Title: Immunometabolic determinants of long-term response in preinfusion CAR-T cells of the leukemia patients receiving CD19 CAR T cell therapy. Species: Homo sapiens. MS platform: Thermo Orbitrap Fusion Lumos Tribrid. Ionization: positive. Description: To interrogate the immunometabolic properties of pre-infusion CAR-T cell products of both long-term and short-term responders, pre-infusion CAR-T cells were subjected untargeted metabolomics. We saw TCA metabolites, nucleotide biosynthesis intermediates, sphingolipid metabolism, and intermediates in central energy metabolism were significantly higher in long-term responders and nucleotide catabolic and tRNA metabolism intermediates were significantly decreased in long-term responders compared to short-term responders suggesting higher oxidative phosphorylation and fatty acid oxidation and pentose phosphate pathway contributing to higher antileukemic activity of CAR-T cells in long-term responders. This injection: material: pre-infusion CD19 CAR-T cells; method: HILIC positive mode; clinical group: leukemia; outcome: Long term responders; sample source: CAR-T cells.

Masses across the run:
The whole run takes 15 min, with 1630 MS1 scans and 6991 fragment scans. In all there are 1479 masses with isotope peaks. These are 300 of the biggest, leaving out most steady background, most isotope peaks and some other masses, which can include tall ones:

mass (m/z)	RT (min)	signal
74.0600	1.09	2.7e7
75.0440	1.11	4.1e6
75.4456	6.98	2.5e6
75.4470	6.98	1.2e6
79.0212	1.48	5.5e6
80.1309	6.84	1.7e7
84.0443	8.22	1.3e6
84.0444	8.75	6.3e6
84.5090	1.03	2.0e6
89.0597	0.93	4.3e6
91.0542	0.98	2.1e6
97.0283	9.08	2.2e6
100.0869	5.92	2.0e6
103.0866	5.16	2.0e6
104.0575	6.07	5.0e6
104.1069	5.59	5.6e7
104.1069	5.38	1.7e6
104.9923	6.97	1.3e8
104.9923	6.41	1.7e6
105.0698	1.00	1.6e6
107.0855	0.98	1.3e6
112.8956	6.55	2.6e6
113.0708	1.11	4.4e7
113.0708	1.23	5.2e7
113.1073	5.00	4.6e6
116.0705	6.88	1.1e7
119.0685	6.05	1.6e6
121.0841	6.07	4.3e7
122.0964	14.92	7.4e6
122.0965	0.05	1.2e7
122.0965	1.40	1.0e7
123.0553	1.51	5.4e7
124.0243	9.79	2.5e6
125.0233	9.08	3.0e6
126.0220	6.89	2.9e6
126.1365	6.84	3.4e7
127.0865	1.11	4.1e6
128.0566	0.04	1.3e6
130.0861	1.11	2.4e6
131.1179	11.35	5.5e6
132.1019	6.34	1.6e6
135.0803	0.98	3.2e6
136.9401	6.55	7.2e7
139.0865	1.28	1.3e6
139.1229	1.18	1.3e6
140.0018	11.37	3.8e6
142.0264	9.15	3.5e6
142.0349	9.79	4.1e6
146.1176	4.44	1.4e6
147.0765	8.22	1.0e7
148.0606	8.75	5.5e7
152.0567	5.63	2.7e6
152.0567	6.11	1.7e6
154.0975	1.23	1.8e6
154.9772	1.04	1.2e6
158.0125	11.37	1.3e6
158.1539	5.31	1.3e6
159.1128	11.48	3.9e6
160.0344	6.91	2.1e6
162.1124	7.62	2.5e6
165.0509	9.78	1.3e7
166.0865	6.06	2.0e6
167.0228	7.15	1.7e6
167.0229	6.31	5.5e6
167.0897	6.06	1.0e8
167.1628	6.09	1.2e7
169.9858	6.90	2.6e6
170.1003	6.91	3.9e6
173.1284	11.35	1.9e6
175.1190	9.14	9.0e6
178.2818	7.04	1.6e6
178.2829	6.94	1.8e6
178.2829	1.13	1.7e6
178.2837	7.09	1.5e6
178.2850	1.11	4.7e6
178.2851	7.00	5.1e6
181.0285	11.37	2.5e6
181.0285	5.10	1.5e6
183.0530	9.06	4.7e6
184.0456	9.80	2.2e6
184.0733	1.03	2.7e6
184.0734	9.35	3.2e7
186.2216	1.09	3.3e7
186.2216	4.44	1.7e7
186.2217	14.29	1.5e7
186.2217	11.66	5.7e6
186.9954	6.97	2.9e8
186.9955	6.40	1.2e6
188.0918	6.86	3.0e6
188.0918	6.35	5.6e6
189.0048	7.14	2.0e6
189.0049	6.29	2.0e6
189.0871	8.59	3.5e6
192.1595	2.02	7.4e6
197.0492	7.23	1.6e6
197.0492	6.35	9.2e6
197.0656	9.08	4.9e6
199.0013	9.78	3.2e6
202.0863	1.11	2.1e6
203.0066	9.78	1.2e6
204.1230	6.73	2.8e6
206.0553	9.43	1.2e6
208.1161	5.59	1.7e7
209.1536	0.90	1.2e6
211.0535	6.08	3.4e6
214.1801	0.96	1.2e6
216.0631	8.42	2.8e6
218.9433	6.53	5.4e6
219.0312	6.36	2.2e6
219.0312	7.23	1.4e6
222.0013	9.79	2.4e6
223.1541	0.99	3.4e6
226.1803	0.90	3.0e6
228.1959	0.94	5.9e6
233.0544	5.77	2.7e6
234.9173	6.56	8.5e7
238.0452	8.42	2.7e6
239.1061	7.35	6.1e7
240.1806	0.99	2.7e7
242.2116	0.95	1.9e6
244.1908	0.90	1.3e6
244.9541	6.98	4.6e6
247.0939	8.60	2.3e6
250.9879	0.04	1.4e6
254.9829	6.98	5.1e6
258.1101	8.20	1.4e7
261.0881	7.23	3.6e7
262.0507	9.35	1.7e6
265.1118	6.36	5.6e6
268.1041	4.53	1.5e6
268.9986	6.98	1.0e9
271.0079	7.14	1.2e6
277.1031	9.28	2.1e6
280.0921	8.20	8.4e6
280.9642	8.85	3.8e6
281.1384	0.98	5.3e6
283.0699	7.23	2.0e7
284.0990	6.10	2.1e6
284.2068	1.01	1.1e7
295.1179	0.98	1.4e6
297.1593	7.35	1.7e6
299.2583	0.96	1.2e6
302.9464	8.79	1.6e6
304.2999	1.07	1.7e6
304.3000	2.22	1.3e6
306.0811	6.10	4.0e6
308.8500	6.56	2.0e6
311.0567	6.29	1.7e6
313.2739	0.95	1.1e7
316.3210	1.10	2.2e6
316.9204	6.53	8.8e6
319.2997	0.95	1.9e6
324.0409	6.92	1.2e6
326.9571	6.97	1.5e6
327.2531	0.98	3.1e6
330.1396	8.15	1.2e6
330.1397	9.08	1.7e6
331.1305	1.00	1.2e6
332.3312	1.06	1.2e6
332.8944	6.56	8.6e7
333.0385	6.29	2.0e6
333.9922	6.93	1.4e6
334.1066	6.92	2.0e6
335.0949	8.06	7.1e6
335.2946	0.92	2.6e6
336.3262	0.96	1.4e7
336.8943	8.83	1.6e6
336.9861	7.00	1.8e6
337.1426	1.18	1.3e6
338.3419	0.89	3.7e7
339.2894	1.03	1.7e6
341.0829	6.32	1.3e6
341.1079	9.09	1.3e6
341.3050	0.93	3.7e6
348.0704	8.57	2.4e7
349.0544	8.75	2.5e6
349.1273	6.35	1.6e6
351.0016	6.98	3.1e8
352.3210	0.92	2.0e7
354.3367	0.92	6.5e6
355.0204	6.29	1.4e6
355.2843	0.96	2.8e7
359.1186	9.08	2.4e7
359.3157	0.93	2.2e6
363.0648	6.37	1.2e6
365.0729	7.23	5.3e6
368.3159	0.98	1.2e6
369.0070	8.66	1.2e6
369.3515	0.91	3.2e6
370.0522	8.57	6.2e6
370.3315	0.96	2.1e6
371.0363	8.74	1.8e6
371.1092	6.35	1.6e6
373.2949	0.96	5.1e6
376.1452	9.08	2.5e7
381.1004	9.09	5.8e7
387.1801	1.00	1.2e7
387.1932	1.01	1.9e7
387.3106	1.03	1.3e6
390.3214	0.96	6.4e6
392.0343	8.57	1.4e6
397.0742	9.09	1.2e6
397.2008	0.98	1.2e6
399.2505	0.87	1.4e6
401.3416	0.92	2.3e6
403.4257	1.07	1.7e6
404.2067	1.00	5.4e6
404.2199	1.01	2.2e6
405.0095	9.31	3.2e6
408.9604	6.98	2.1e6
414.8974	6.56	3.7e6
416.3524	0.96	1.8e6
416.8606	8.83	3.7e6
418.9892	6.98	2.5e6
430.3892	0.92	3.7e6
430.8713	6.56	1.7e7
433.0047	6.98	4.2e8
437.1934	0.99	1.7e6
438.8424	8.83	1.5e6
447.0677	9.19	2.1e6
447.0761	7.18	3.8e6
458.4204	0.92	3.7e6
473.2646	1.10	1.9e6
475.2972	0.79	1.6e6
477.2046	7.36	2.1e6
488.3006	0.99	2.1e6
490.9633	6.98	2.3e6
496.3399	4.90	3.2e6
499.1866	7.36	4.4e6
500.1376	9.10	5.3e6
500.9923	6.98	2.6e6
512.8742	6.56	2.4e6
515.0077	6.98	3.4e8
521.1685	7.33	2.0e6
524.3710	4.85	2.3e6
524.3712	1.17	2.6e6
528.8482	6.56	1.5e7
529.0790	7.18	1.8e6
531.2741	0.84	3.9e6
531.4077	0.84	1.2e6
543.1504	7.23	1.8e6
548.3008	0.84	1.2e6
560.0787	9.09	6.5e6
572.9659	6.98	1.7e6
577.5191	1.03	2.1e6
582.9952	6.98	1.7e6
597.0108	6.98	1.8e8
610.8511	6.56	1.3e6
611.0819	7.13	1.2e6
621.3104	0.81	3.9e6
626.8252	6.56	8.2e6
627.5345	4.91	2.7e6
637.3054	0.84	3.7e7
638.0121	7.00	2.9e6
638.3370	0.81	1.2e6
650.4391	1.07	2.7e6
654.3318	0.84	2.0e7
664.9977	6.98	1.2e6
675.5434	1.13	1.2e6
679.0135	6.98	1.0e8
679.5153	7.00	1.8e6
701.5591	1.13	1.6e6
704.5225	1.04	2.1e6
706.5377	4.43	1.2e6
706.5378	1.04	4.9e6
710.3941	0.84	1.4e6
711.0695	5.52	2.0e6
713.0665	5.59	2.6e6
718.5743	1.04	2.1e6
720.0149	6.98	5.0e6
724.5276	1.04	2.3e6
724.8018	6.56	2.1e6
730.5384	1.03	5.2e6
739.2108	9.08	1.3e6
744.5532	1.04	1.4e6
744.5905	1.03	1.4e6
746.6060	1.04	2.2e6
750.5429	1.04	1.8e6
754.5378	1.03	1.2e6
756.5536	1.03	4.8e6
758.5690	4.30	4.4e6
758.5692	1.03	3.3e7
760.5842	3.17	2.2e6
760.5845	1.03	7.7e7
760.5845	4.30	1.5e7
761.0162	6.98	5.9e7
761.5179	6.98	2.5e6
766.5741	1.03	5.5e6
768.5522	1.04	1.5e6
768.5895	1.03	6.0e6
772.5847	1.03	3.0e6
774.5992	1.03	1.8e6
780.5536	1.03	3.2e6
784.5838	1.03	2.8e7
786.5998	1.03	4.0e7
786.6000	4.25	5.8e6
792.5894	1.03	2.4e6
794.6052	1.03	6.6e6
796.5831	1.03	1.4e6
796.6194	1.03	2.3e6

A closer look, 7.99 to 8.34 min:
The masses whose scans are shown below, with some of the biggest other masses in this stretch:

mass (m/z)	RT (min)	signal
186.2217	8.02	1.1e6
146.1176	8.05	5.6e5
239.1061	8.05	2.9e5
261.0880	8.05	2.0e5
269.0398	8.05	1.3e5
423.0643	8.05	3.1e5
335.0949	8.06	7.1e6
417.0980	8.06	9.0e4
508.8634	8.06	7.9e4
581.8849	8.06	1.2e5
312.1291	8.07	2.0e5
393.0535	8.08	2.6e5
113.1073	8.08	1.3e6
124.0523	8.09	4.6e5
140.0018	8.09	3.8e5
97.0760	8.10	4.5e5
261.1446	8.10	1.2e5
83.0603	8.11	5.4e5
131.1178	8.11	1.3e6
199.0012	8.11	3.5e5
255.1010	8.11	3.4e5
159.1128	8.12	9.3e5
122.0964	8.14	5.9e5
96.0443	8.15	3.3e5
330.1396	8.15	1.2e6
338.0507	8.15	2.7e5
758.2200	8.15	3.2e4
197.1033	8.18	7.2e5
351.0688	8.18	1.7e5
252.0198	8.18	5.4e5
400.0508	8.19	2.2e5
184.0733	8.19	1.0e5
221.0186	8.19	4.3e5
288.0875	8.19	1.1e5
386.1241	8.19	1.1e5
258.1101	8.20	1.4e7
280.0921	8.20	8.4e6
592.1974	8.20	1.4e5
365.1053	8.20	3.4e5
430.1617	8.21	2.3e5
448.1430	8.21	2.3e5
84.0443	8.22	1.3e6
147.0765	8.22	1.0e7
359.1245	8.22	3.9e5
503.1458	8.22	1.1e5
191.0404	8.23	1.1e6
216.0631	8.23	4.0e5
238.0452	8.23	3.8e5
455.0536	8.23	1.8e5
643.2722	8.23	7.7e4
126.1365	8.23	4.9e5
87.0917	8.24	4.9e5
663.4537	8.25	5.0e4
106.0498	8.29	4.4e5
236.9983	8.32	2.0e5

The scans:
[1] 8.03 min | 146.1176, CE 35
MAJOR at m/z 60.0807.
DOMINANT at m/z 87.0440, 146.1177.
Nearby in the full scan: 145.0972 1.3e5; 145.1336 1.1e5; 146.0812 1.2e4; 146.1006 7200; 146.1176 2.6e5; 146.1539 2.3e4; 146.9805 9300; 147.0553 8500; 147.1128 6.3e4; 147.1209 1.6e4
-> Composition C7H16NO2+; not identified further.
Peak assignments: 146.1177 precursor | 87.0440 C4H7O2+ | 60.0807 C3H10N+

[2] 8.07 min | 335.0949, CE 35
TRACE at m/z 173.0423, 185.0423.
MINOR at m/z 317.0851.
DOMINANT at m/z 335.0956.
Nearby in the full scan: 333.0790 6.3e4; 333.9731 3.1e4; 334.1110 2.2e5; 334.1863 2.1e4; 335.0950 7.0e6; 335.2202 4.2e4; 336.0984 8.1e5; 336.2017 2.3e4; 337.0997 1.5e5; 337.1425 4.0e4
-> Likely formula C11H20O10 ([M+Na]+, ion C11H20NaO10+).
Peak assignments: 335.0956 precursor | 317.0851 C11H18NaO9+ | 185.0423 C6H10NaO5+ | 173.0423 C5H10NaO5+
Structure candidates for C11H20O10 [M+Na]+, most likely first: 26% Gaxilose, O=CC(O)C(O)C(CO)OC1OC(CO)C(O)C(O)C1O | 10% Galactose-beta-1,4-xylose, OCC1OC(OC2COC(O)C(O)C2O)C(O)C(O)C1O | 6% O=CC(O)C(O)C(O)COC1OC(CO)C(O)C(O)C1O | 5% 2-O-b-Galactopyranosyl-xylose, OCC1OC(OC2C(O)OCC(O)C2O)C(O)C(O)C1O | 5% beta-Gal-(1->3)-Ara, OCC1OC(OC2C(O)COC(O)C2O)C(O)C(O)C1O | 48% not listed

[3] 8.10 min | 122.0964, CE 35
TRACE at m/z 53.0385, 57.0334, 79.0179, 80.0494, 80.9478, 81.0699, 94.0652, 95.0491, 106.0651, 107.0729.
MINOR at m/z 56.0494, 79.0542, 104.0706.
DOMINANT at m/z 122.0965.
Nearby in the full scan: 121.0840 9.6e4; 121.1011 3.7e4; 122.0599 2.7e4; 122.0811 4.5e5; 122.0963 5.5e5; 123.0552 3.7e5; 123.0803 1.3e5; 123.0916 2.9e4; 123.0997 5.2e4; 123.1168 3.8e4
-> Likely formula C8H11N ([M+H]+, ion C8H12N+).
Peak assignments: 122.0965 precursor | 107.0729 C7H9N+• | 106.0651 C7H8N+ | 94.0652 C6H8N+ | 81.0699 C6H9+ | 80.0494 C5H6N+ | 79.0542 C6H7+ | 56.0494 C3H6N+ | 53.0385 C4H5+
Structure candidates for C8H11N [M+H]+, most likely first: 17% 2,4,6-Trimethylpyridine, Cc1cc(C)nc(C)c1 | 14% 3,5-Xylidine, Cc1cc(C)cc(N)c1 | 4% 2-ethyl-6-methylpyridine, CCc1cccc(C)n1 | 3% 3,4,5-Trimethylpyridine, Cc1cncc(C)c1C | 62% not listed

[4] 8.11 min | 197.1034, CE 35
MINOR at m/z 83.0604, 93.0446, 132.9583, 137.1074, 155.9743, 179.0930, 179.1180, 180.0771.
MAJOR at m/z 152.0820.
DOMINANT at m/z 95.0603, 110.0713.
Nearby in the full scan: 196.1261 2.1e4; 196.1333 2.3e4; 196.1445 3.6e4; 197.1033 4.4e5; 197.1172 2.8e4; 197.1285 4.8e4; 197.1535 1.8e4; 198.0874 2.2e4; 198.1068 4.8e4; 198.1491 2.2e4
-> Likely formula C8H12N4O2 ([M+H]+, ion C8H13N4O2+). Class: Carboxylic acids and derivatives.
Peak assignments: 180.0771 C8H10N3O2+ | 179.0930 C8H11N4O+ | 152.0820 C7H10N3O+ | 110.0713 C5H8N3+ | 95.0603 C5H7N2+ | 93.0446 C5H5N2+ | 83.0604 C4H7N2+
Structure candidates for C8H12N4O2 [M+H]+, most likely first: 43% 2-acetamido-3-(1H-imidazol-5-yl)propanamide, CC(=O)NC(Cc1cnc[nH]1)C(N)=O | 32% N-acetyl-2-amino-3-(1H-imidazol-5-yl)propanamide, CC(=O)NC(=O)C(N)Cc1cnc[nH]1 | 25% not listed

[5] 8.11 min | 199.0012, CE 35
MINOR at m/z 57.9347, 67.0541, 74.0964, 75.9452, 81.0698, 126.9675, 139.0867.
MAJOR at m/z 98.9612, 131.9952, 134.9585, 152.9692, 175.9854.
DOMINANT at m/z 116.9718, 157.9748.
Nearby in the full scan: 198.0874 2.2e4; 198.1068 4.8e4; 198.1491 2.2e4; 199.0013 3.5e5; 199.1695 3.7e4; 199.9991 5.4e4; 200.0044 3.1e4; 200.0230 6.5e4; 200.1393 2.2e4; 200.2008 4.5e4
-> Likely inorganic or metal-containing ion.

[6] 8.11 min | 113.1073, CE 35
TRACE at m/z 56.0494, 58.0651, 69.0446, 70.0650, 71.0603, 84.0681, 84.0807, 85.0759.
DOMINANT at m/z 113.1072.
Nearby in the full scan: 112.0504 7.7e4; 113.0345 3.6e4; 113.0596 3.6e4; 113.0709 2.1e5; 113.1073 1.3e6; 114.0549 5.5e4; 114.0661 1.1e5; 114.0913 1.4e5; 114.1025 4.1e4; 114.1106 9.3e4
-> 1,4-Diazabicyclo[2.2.2]octane, C6H12N2, [M+H]+, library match (level 2). SMILES C1CN2CCN1CC2.
Peak assignments: 113.1072 precursor | 84.0807 C5H10N+ | 70.0650 C4H8N+ | 58.0651 C3H8N+ | 56.0494 C3H6N+

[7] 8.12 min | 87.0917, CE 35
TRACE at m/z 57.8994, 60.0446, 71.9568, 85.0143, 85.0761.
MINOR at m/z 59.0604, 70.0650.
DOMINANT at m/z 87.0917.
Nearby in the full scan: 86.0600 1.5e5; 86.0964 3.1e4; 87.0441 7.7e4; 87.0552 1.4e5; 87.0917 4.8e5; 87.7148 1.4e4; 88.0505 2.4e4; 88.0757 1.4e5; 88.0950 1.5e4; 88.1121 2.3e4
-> [M+H]+ of C4H10N2, probably Piperazine, C1CNCCN1.
Peak assignments: 87.0917 precursor | 70.0650 C4H8N+ | 59.0604 C2H7N2+
Structure candidates for C4H10N2 [M+H]+, most likely first: 78% Piperazine, C1CNCCN1 | 22% not listed

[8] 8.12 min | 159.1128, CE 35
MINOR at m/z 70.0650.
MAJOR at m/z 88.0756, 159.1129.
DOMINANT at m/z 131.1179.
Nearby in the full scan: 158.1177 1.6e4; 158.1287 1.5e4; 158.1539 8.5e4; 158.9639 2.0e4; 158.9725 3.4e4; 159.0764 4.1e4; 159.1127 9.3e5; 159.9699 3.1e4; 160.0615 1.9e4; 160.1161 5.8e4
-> [M+H]+ of C7H14N2O2, probably 4-(2-hydroxyethyl)piperazine-1-carbaldehyde, O=CN1CCN(CCO)CC1.
Peak assignments: 159.1129 precursor | 131.1179 C6H15N2O+ | 88.0756 C4H10NO+ | 70.0650 C4H8N+
Structure candidates for C7H14N2O2 [M+H]+, most likely first: 74% 4-(2-hydroxyethyl)piperazine-1-carbaldehyde, O=CN1CCN(CCO)CC1 | 3% 1-(2-hydroxyethyl)-3-methylpiperazin-2-one, CC1NCCN(CCO)C1=O | 23% not listed

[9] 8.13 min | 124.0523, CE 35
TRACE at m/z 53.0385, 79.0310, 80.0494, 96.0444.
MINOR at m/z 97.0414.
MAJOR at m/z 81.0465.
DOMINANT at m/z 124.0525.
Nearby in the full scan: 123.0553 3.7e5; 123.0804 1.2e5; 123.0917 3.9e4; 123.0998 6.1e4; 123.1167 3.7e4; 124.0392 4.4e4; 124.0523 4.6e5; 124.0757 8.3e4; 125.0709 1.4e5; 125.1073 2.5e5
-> Precursor loses HCN to 97.0414, HNCO to 81.0465. Small ions: 96.0444 C5H6NO+, 80.0494 C5H6N+, 53.0385 C4H5+.

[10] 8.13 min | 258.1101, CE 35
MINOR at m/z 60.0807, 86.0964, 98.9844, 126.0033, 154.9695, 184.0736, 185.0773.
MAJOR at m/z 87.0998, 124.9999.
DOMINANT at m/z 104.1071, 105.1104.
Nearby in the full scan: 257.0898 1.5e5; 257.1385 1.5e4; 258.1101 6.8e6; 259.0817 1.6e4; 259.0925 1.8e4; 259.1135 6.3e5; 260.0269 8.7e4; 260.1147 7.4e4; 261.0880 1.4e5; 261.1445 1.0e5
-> Composition C8H21NO6P+; not identified further.

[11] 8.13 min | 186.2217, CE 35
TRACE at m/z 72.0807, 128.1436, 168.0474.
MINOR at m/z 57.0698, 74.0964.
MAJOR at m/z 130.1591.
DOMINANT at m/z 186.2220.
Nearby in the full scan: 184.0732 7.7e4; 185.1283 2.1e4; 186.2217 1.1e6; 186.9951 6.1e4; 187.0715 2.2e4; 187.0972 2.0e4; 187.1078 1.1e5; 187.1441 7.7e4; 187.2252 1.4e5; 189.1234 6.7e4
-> Composition C12H28N+; not identified further.
Peak assignments: 186.2220 precursor | 130.1591 C8H20N+ | 128.1436 C8H18N+ | 74.0964 C4H12N+ | 72.0807 C4H10N+ | 57.0698 C4H9+

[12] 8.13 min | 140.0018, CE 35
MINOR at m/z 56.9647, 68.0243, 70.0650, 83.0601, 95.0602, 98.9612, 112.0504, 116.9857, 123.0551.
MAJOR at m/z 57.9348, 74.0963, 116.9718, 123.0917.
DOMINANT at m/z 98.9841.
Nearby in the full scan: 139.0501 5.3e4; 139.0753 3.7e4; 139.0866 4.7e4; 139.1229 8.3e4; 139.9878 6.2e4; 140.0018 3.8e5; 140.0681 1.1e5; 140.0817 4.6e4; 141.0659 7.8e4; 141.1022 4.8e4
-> Likely inorganic or metal-containing ion.

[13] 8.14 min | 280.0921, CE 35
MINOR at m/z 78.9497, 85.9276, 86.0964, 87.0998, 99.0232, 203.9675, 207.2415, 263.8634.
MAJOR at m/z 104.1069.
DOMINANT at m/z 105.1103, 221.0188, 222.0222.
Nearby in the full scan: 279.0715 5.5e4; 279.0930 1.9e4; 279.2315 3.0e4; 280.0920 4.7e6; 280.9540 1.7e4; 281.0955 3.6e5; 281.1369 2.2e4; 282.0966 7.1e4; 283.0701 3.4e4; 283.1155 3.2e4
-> Composition C8H20NNaO6P+; not identified further. Some main peaks are unassigned, so the spectrum may be mixed.

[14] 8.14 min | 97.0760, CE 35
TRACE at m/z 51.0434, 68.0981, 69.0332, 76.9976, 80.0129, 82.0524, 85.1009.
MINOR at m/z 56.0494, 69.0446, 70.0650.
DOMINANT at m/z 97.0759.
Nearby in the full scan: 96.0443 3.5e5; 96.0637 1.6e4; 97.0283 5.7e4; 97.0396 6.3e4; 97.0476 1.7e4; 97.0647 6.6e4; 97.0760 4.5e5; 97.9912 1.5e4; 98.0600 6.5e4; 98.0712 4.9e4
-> Composition C5H9N2+; not identified further.
Peak assignments: 97.0759 precursor | 70.0650 C4H8N+ | 69.0446 C3H5N2+ | 56.0494 C3H6N+

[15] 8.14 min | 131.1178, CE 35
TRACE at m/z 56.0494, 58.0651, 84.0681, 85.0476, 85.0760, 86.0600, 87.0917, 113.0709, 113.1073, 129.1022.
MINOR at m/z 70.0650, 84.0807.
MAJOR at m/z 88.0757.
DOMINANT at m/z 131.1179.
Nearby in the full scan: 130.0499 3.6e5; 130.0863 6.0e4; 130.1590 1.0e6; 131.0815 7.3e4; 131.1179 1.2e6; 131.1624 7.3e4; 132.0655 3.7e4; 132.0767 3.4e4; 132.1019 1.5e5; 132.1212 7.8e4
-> Level 3: C6H14N2O | [M+H]+ | 1-Piperazineethanol or isomer | OCCN1CCNCC1.
Peak assignments: 131.1179 precursor | 113.1073 C6H13N2+ | 88.0757 C4H10NO+ | 84.0807 C5H10N+ | 70.0650 C4H8N+ | 58.0651 C3H8N+ | 56.0494 C3H6N+

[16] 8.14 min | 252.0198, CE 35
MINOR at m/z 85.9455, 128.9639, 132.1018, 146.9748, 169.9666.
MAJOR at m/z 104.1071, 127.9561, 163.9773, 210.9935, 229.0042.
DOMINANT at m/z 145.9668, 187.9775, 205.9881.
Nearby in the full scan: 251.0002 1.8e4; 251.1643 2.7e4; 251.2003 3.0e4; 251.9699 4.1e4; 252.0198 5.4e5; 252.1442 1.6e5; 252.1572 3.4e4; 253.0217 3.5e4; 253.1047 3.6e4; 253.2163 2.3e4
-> Likely inorganic or metal-containing ion.

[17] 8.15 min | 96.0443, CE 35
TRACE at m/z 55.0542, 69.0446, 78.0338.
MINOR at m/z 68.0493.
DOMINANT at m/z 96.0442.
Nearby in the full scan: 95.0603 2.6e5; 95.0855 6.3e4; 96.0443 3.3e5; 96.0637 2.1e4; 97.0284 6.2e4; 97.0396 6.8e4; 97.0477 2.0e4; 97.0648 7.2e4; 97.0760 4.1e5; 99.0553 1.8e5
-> Composition C5H6NO+; not identified further. May be an in-source fragment.
Peak assignments: 96.0442 precursor | 78.0338 C5H4N+ | 68.0493 C4H6N+

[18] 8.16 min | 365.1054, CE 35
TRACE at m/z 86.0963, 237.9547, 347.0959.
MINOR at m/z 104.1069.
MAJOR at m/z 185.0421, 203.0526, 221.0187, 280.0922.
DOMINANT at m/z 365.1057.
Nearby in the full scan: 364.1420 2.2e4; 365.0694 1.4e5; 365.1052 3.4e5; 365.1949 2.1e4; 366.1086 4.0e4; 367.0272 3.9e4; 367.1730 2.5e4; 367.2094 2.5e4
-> Likely formula C12H22O11 ([M+Na]+, ion C12H22NaO11+).
Peak assignments: 365.1057 precursor | 347.0959 C12H20NaO10+ | 203.0526 C6H12NaO6+ | 185.0421 C6H10NaO5+

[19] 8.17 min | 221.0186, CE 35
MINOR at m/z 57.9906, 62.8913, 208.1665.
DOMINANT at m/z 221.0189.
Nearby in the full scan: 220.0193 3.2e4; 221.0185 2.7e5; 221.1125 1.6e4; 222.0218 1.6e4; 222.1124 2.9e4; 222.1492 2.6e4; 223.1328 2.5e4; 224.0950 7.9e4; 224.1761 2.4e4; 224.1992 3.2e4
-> Comes out with scan 13, which has this ion among its fragments, so it may be a piece broken off in the ion source. Without that clue: Composition C5H11NaO6P+; not identified further. May be an in-source fragment.

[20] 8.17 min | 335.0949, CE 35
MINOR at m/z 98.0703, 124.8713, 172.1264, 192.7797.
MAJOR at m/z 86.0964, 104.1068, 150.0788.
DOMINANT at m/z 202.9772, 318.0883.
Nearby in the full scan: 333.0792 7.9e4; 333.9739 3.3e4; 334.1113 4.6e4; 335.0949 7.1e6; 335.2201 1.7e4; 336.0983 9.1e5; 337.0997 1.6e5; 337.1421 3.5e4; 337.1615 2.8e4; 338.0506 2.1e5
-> Small ions: 104.1068 C5H14NO+, 86.0964 C5H12N+.

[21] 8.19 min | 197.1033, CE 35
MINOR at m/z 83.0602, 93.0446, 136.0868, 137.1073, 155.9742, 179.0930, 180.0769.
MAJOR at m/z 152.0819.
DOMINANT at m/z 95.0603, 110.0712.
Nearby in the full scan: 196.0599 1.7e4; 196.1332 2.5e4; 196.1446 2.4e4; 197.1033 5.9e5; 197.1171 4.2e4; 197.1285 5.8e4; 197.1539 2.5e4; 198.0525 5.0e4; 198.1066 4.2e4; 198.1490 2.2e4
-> Likely formula C8H12N4O2 ([M+H]+, ion C8H13N4O2+).
Peak assignments: 180.0769 C8H10N3O2+ | 179.0930 C8H11N4O+ | 152.0819 C7H10N3O+ | 136.0868 C7H10N3+ | 110.0712 C5H8N3+ | 95.0603 C5H7N2+ | 93.0446 C5H5N2+ | 83.0602 C4H7N2+
Structure candidates for C8H12N4O2 [M+H]+, most likely first: 43% 2-acetamido-3-(1H-imidazol-5-yl)propanamide, CC(=O)NC(Cc1cnc[nH]1)C(N)=O | 32% N-acetyl-2-amino-3-(1H-imidazol-5-yl)propanamide, CC(=O)NC(=O)C(N)Cc1cnc[nH]1 | 25% not listed

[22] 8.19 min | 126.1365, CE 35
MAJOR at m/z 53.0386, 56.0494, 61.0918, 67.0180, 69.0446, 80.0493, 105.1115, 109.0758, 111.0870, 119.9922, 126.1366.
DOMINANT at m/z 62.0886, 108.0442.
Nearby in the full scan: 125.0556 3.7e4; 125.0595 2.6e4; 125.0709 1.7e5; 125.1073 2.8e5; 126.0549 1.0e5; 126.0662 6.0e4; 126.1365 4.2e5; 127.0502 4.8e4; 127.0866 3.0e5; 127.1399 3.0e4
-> Unknown.

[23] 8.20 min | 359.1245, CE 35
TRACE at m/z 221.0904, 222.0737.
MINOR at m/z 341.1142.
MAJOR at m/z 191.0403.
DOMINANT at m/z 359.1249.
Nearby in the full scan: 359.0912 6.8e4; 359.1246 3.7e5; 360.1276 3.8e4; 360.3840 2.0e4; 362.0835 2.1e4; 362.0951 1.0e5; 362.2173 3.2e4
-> Tentative formulas, best first: C19H23N2OS2+ 0.26.

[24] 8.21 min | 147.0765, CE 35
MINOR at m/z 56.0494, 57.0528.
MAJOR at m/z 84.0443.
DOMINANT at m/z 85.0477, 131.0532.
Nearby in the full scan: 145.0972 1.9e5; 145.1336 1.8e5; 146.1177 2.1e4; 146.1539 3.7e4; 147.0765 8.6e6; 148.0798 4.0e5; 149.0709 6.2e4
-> Composition C5H11N2O3+; not identified further. Some main peaks are unassigned, so the spectrum may be mixed.

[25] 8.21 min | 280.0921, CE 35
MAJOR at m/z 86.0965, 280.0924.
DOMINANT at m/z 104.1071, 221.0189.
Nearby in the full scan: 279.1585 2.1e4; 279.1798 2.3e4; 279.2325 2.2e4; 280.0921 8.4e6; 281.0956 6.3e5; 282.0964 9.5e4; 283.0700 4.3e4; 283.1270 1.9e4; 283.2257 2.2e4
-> Glycero-3-phosphocholine, C[N+](C)(C)CCOP(=O)([O-])OCC(O)CO; C8H20NO6P, [M+Na]+. No standard was run. Class: Glycerophospholipids.
Peak assignments: 280.0924 precursor | 221.0189 C5H11NaO6P+ | 104.1071 C5H14NO+ choline | 86.0965 C5H12N+
Structure candidates for C8H20NO6P [M+Na]+, most likely first: 98% Glycero-3-phosphocholine, C[N+](C)(C)CCOP(=O)([O-])OCC(O)CO | 2% not listed

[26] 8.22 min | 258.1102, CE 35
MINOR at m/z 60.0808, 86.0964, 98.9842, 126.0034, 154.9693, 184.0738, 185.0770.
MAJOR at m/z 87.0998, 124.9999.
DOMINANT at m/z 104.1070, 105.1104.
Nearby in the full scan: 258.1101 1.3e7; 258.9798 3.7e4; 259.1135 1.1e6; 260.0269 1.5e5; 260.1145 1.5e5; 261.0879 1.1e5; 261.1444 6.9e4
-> Appears at about the same time as scan 25, and the two masses fit one molecule, C8H20NO6P, as [M+Na]+ there and [M+H]+ here. That would make the ion C8H21NO6P+.

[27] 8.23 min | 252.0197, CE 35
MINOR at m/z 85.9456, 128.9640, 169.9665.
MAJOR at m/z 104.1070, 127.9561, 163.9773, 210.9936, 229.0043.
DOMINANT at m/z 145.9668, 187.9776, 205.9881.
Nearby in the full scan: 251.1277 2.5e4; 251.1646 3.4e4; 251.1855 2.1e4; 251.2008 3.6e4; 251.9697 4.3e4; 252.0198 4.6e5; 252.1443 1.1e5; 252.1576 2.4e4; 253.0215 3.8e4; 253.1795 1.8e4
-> Likely inorganic or metal-containing ion.

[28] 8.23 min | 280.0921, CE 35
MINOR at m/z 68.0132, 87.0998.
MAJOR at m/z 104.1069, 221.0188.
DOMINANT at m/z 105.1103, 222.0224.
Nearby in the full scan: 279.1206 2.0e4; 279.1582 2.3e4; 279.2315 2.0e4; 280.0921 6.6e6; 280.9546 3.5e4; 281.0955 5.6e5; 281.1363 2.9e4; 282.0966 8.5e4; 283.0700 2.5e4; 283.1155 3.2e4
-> Composition C8H20NNaO6P+; not identified further. Some main peaks are unassigned, so the spectrum may be mixed.

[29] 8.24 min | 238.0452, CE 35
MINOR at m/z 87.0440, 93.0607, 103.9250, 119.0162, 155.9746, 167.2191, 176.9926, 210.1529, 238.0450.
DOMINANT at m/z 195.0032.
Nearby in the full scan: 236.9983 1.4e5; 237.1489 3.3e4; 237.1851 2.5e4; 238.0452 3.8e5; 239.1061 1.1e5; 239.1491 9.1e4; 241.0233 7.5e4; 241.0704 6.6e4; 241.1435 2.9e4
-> [M+Na]+ of C5H14NO6P, probably glycerol-3-phosphoethanolamine, NCCOP(=O)(O)OCC(O)CO.
Peak assignments: 238.0450 precursor | 195.0032 C3H9NaO6P+ | 176.9926 C3H7NaO5P+ | 87.0440 C4H7O2+
Structure candidates for C5H14NO6P [M+Na]+, most likely first: 76% glycerol-3-phosphoethanolamine, NCCOP(=O)(O)OCC(O)CO | 24% not listed

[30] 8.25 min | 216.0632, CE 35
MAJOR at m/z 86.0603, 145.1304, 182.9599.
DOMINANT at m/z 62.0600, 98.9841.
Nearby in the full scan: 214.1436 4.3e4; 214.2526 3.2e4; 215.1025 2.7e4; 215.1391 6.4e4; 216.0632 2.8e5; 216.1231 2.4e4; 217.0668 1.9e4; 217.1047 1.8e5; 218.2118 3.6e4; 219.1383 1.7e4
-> Appears at about the same time as scan 29, and together they fit one molecule, C5H14NO6P, as [M+Na]+ there and [M+H]+ here. [M+H]+ of C5H14NO6P, probably glycerol-3-phosphoethanolamine, NCCOP(=O)(O)OCC(O)CO.
Peak assignments: 98.9841 H4O4P+ | 86.0603 C4H8NO+ | 62.0600 C2H8NO+
Structure candidates for C5H14NO6P [M+H]+, most likely first: 80% glycerol-3-phosphoethanolamine, NCCOP(=O)(O)OCC(O)CO | 20% not listed

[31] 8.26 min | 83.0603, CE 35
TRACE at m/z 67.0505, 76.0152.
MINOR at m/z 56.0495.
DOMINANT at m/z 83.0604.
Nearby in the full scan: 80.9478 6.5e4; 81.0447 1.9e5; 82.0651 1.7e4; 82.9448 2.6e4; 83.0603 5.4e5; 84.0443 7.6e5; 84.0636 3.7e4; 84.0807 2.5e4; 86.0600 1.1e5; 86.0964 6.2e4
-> Likely formula C4H6N2 ([M+H]+, ion C4H7N2+).
Peak assignments: 83.0604 precursor | 56.0495 C3H6N+
Structure candidates for C4H6N2 [M+H]+, most likely first: 41% Fomepizole, Cc1cn[nH]c1 | 10% 1-Methylimidazole, Cn1ccnc1 | 3% 4-methylimidazole, Cc1cnc[nH]1 | 46% not listed

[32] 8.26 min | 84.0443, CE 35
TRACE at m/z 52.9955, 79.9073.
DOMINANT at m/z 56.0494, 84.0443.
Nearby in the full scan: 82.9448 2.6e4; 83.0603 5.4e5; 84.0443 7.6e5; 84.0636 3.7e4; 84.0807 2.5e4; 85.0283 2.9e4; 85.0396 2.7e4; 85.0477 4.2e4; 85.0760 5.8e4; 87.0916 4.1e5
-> Appears at about the same time as scan 24, which has this ion among its fragments, so it may be a piece formed before the scan. Without that clue: Likely formula C4H5NO ([M+H]+, ion C4H6NO+). This scan alone may not settle the call.
Peak assignments: 84.0443 precursor | 56.0494 C3H6N+

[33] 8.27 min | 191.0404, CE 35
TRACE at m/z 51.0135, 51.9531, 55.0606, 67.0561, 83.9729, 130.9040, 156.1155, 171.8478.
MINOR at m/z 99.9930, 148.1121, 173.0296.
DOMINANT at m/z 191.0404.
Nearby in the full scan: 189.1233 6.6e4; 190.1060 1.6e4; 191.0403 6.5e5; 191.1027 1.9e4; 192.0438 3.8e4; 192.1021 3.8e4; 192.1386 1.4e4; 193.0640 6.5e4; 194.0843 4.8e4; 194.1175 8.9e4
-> Precursor loses H2O to 173.0296.

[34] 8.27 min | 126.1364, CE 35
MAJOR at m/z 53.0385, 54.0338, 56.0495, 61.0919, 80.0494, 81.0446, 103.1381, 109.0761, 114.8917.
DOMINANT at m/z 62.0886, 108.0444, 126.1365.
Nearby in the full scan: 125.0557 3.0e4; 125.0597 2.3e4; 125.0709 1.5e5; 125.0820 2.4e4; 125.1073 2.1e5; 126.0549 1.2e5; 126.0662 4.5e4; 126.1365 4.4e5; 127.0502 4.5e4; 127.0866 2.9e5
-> Not annotated.

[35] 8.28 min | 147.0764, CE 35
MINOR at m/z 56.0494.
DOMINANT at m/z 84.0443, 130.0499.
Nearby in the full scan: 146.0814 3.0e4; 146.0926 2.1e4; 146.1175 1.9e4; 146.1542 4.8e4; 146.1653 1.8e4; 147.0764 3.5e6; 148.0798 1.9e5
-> [M+H]+ of Glutamine (C5H10N2O3); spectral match. C(N)(CCC(=N)O)C(=O)O.
Peak assignments: 130.0499 C5H8NO3+ | 84.0443 C4H6NO+ | 56.0494 C3H6N+

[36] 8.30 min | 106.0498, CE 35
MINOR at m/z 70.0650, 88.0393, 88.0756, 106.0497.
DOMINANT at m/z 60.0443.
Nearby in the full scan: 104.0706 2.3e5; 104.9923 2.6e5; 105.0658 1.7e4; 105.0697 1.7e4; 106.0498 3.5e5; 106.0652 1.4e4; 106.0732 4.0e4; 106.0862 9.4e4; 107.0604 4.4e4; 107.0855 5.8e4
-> SERINE, NC(CO)C(=O)O; C3H7NO3, [M+H]+. No standard was run.
Peak assignments: 106.0497 precursor | 88.0393 C3H6NO2+ | 60.0443 C2H6NO+
Structure candidates for C3H7NO3 [M+H]+, most likely first: 91% SERINE, NC(CO)C(=O)O | 9% not listed

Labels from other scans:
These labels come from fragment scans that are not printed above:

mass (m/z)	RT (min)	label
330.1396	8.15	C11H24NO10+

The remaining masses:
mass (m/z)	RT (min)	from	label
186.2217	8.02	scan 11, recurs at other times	C12H28N+ (perhaps background, or a peak's tail)
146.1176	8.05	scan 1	C7H16NO2+
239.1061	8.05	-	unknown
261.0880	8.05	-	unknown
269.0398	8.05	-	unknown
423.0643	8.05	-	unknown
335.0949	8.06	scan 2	probably C11H20O10 [M+Na]+
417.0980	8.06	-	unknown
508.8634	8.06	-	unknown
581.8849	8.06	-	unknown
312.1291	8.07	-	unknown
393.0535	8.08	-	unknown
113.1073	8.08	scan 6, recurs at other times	putatively 1,4-Diazabicyclo[2.2.2]octane, C6H12N2 [M+H]+, usually a lab contaminant (perhaps background, or a peak's tail)
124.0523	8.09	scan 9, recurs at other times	unknown (perhaps background, or a peak's tail)
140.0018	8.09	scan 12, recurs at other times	probably an inorganic or metal-containing ion (perhaps background, or a peak's tail)
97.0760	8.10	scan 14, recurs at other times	C5H9N2+ (perhaps background, or a peak's tail)
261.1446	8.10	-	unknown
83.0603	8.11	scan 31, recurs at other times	probably C4H6N2 [M+H]+ (perhaps background, or a peak's tail)
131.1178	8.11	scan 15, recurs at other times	tentatively 1-Piperazineethanol or an isomer, C6H14N2O [M+H]+, usually a lab contaminant (perhaps background, or a peak's tail)
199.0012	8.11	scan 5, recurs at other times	probably an inorganic or metal-containing ion (perhaps background, or a peak's tail)
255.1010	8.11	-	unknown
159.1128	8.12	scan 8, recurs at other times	likely 4-(2-hydroxyethyl)piperazine-1-carbaldehyde, C7H14N2O2 [M+H]+, usually a lab contaminant (perhaps background, or a peak's tail)
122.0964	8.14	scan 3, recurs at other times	probably C8H11N [M+H]+ (perhaps background, or a peak's tail)
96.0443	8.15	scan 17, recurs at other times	C5H6NO+ (perhaps background, or a peak's tail)
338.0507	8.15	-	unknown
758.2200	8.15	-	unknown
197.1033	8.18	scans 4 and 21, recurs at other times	probably C8H12N4O2 [M+H]+ (perhaps background, or a peak's tail)
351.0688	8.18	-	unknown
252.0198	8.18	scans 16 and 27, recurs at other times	probably an inorganic or metal-containing ion (perhaps background, or a peak's tail)
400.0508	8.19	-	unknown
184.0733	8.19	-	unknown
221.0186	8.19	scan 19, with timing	C5H11NaO6P+, probably an in-source fragment of the molecule that gives 280.0921 (Glycero-3-phosphocholine)
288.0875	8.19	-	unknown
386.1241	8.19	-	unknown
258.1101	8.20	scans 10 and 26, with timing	probably [M+H]+ of the molecule that gives 280.0921 (Glycero-3-phosphocholine)
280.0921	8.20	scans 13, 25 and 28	Glycero-3-phosphocholine, C8H20NO6P [M+Na]+
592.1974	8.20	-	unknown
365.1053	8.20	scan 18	probably C12H22O11 [M+Na]+
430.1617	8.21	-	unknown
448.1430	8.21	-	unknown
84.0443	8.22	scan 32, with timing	C4H6NO+, probably an in-source fragment of the molecule that gives 147.0765 (putatively Glutamine)
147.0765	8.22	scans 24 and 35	putatively Glutamine, C5H10N2O3 [M+H]+
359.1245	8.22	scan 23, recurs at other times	unknown (perhaps background, or a peak's tail)
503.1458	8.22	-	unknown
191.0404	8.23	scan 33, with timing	probably [M+2Na-H]+ of the molecule that gives 147.0765 (putatively Glutamine)
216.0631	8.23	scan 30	likely glycerol-3-phosphoethanolamine, C5H14NO6P [M+H]+
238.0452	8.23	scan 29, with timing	probably [M+Na]+ of the molecule that gives 216.0631 (likely glycerol-3-phosphoethanolamine)
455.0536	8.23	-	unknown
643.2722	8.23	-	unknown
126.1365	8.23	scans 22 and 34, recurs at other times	unknown (perhaps background, or a peak's tail)
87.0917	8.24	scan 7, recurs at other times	likely Piperazine, C4H10N2 [M+H]+ (perhaps background, or a peak's tail)
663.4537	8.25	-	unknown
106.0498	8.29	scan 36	SERINE, C3H7NO3 [M+H]+
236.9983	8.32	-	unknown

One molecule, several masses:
- At 8.20 min, 3 masses probably come from one molecule, Glycero-3-phosphocholine (C8H20NO6P): 280.0921 [M+Na]+, 258.1101 [M+H]+ and 221.0186 fragment.
- At 8.22 min, 3 masses probably come from one molecule, putatively Glutamine (C5H10N2O3): 147.0765 [M+H]+, 191.0404 [M+2Na-H]+ and 84.0443 fragment.
- At 8.23 min, 2 masses probably come from one molecule, likely glycerol-3-phosphoethanolamine (C5H14NO6P): 216.0631 [M+H]+ and 238.0452 [M+Na]+.